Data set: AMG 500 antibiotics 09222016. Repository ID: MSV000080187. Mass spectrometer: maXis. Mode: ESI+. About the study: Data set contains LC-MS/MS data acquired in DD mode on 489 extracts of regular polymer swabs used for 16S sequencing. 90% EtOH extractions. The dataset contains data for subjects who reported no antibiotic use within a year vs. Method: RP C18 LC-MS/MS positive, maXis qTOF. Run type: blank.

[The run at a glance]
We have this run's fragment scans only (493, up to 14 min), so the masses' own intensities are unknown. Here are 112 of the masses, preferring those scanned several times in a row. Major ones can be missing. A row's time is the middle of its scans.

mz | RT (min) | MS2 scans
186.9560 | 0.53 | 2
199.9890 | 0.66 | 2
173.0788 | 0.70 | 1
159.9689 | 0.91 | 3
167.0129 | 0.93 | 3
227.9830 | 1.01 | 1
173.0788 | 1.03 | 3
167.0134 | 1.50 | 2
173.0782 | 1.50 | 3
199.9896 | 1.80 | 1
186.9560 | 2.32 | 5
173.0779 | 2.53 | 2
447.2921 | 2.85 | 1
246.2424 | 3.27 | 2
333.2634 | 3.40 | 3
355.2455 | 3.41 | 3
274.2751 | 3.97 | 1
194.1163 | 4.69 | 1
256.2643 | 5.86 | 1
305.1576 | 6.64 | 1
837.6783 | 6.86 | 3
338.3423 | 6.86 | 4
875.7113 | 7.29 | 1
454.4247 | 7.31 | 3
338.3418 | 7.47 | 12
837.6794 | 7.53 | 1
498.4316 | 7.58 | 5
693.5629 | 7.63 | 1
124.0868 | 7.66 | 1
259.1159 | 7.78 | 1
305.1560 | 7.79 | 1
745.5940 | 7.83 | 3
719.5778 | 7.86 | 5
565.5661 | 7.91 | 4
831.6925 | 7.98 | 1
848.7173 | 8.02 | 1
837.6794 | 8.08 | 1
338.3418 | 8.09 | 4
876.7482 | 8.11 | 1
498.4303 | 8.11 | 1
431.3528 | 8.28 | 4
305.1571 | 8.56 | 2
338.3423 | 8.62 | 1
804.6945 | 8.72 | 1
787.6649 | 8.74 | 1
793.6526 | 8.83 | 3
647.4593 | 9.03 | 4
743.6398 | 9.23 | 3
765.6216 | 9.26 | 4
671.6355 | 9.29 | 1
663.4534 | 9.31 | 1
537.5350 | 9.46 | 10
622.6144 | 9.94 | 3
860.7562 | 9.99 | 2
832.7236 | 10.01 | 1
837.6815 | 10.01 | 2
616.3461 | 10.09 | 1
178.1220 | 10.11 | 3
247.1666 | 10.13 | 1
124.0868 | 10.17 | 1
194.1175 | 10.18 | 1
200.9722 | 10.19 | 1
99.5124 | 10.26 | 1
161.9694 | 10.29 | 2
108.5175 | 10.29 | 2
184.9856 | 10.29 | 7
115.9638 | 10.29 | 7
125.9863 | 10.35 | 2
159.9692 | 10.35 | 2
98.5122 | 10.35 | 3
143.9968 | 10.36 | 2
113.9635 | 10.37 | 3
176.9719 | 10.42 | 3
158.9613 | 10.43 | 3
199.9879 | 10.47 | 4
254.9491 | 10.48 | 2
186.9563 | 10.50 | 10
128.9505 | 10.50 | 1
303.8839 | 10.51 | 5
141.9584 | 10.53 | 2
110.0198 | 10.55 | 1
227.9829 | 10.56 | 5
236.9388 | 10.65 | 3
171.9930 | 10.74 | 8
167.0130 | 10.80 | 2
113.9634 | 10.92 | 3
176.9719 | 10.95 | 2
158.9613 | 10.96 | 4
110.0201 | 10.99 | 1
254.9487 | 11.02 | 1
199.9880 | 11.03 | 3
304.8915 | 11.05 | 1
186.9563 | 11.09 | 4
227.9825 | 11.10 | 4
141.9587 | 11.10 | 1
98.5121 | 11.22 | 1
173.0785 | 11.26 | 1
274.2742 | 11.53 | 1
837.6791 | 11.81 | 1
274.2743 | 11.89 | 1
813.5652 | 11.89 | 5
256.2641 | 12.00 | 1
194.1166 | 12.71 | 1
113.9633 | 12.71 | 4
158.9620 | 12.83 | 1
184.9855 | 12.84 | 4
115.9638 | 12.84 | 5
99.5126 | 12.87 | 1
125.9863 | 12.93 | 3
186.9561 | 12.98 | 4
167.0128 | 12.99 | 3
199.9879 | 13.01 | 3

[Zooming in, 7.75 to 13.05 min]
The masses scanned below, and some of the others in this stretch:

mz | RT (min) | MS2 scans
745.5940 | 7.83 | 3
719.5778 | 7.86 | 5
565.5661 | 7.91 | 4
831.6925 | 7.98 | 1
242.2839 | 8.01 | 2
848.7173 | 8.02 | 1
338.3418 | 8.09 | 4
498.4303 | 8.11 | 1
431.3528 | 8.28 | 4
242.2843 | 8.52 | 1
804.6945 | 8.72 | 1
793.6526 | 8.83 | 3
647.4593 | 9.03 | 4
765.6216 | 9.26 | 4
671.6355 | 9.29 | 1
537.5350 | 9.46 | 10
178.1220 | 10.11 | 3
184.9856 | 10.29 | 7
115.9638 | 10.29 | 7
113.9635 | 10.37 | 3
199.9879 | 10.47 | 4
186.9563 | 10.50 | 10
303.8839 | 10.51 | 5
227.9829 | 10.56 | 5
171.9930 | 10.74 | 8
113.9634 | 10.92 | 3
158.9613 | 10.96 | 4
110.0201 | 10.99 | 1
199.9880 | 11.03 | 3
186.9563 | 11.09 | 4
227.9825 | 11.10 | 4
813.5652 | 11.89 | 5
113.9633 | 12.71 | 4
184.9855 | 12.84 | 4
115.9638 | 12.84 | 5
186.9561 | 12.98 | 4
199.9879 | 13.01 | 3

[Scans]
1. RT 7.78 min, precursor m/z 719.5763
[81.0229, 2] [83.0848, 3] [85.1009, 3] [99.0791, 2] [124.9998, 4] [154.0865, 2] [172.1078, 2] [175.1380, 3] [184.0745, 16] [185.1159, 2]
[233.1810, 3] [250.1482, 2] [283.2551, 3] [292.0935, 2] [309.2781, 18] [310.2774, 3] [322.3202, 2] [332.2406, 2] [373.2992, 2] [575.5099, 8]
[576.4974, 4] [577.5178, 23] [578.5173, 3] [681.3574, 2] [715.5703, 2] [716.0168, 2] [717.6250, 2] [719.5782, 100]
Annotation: Not annotated.

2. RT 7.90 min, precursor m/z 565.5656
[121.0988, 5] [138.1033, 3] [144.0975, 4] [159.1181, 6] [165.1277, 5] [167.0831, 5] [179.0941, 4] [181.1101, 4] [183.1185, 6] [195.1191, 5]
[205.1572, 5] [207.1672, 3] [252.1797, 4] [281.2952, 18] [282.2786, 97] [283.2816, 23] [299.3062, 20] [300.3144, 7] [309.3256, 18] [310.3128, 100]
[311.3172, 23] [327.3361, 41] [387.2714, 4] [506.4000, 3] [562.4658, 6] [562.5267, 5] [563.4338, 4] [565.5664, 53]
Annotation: The ion is C36H73N2O2+.
Annotated peaks: m/z 565.5664 C36H73N2O2+ (precursor); m/z 327.3361 C20H43N2O+; m/z 309.3256 C20H41N2+; m/z 299.3062 C18H39N2O+; m/z 282.2786 C18H36NO+; m/z 281.2952 C18H37N2+; m/z 165.1277 C11H17O+

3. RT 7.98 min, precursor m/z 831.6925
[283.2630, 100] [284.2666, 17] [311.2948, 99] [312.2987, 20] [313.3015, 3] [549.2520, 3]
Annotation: Ion formula probably C48H95O10+. This ion alone may not settle the call.
Annotated peaks: m/z 311.2948 C20H39O2+; m/z 283.2630 C18H35O2+

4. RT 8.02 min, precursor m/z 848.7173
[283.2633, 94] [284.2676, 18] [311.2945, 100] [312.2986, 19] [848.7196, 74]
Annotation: [M+NH4]+ of C48H94O10; a weak lead is CCCCCCCCCCCCCCCCCC(=O)OCCOCCOCCOCCOCCOCCOCCOC(=O)CCCCCCCCCCCCCCC or something close to it. Likely class: Glycerolipids.
Structure candidates for C48H94O10 [M+NH4]+, most likely first: 46% CCCCCCCCCCCCCCCCCC(=O)OCCOCCOCCOCCOCCOCCOCCOC(=O)CCCCCCCCCCCCCCC; 54% not listed
Annotated peaks: m/z 848.7196 C48H98NO10+ (precursor); m/z 311.2945 C20H39O2+; m/z 283.2633 C18H35O2+

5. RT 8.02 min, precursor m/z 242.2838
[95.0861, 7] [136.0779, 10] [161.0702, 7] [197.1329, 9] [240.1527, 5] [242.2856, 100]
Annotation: Ion formula probably C16H36N+.

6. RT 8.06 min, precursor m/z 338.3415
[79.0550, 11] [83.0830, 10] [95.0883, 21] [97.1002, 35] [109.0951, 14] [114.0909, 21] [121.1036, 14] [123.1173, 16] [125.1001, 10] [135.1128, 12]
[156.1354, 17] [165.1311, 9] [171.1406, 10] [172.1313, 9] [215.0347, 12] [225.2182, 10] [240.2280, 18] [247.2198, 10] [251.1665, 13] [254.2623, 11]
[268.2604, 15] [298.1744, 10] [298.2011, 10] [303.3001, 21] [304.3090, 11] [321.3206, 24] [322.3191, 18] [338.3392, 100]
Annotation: Likely the lipid FA 22:1 amide (C22H43NO, [M+H]+). Some main peaks are unassigned, so the spectrum may be mixed.

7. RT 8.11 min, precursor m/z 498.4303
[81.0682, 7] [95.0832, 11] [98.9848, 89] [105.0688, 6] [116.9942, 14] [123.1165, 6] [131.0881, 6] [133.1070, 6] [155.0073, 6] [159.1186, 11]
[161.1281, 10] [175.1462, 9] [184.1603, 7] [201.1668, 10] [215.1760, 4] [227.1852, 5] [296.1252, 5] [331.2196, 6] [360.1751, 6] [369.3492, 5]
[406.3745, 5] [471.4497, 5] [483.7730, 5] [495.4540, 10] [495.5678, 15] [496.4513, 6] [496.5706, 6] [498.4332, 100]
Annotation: Ion formula probably C33H56NO2+. Some main peaks are unassigned, so the spectrum may be mixed.

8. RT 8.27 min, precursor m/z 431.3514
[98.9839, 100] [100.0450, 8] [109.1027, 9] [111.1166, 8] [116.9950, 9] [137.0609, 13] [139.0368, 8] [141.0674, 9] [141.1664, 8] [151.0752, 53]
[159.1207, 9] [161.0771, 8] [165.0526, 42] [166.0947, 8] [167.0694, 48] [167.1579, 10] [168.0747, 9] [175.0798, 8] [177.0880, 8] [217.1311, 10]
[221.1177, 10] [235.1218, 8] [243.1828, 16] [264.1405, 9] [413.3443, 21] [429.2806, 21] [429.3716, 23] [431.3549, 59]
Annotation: Ion formula probably C28H47O3+.

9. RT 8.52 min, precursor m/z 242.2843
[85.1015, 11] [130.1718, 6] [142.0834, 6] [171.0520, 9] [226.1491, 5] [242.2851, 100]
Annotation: The ion is C16H36N+.

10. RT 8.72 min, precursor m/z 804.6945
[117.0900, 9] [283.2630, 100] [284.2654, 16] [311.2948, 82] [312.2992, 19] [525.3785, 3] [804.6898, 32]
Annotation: Likely CCCCCCCCCCCCCCCCCC(=O)OCCOCCOCCOCCOCCOCCOC(=O)CCCCCCCCCCCCCCC or a close isomer (C46H90O9, [M+NH4]+).
Annotated peaks: m/z 804.6898 C46H94NO9+ (precursor); m/z 311.2948 C20H39O2+; m/z 283.2630 C18H35O2+; m/z 117.0900 C6H13O2+

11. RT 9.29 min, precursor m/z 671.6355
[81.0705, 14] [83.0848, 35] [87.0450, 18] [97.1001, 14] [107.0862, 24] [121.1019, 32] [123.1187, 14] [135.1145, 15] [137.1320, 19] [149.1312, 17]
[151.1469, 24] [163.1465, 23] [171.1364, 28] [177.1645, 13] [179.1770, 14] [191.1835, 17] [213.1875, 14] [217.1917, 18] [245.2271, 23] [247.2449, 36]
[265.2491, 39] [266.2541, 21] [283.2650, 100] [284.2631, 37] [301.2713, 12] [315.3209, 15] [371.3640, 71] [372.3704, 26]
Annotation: Not annotated.

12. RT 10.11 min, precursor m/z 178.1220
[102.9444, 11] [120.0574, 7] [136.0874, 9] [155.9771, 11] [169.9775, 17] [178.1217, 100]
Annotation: Ion formula probably C11H16NO+.

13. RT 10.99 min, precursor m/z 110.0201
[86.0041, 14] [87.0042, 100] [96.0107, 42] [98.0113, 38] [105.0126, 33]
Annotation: Reads as inorganic or metal-containing ion. A better scan would help confirm this.

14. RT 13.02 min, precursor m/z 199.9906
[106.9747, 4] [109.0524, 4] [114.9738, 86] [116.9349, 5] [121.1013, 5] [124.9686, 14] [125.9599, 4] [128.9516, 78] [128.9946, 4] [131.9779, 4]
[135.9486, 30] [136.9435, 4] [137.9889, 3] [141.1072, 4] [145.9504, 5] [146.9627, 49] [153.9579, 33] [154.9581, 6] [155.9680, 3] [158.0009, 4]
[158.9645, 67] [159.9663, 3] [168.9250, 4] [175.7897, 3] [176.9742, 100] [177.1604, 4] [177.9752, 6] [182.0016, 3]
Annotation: Reads as inorganic or metal-containing ion.

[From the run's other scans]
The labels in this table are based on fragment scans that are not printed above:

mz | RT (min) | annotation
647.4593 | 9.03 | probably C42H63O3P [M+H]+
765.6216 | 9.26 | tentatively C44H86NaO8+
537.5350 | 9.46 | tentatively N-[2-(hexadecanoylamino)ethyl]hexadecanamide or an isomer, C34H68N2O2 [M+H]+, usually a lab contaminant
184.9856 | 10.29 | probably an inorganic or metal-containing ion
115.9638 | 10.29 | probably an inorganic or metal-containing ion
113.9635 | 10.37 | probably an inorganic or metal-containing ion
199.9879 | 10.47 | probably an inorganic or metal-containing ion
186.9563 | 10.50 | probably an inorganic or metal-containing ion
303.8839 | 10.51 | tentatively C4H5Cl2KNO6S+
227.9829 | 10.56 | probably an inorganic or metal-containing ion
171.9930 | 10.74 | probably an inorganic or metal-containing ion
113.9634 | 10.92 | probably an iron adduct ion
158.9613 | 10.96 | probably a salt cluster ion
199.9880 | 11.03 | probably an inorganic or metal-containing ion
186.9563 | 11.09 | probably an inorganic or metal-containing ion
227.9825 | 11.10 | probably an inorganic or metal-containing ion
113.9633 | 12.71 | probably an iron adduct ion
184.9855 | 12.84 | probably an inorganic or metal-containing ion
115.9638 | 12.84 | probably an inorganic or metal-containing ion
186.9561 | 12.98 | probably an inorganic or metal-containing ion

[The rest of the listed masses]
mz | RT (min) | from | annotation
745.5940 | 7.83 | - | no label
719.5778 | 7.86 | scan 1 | no label
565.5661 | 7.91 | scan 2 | C36H73N2O2+
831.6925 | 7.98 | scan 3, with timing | probably [M+H]+ of the molecule that gives 848.7173 (C48H94O10), usually a lab contaminant
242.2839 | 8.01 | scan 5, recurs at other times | tentatively C16H36N+ (perhaps background, or a peak's tail)
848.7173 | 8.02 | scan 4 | tentatively CCCCCCCCCCCCCCCCCC(=O)OCCOCCOCCOCCOCCOCCOCCOC(=O)CCCCCCCCCCCCCCC or an isomer, C48H94O10 [M+NH4]+, usually a lab contaminant
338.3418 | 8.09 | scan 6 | likely FA 22:1 amide, C22H43NO [M+H]+ (the spectrum may be mixed), usually a lab contaminant
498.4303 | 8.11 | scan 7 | tentatively C33H56NO2+ (the spectrum may be mixed)
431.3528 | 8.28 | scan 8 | tentatively C28H47O3+
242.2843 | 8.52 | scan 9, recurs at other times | probably C16H36N+ (perhaps background, or a peak's tail)
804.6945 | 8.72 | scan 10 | likely CCCCCCCCCCCCCCCCCC(=O)OCCOCCOCCOCCOCCOCCOC(=O)CCCCCCCCCCCCCCC or an isomer, C46H90O9 [M+NH4]+, usually a lab contaminant
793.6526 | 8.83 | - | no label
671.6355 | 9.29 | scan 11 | no label
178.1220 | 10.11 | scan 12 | tentatively C11H16NO+
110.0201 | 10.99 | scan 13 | probably an inorganic or metal-containing ion
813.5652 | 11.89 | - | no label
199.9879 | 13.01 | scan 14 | probably an inorganic or metal-containing ion

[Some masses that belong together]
- At 8.02 min, 2 masses probably come from one molecule, tentatively CCCCCCCCCCCCCCCCCC(=O)OCCOCCOCCOCCOCCOCCOCCOC(=O)CCCCCCCCCCCCCCC or an isomer (C48H94O10), usually a lab contaminant: 848.7173 [M+NH4]+ and 831.6925 [M+H]+.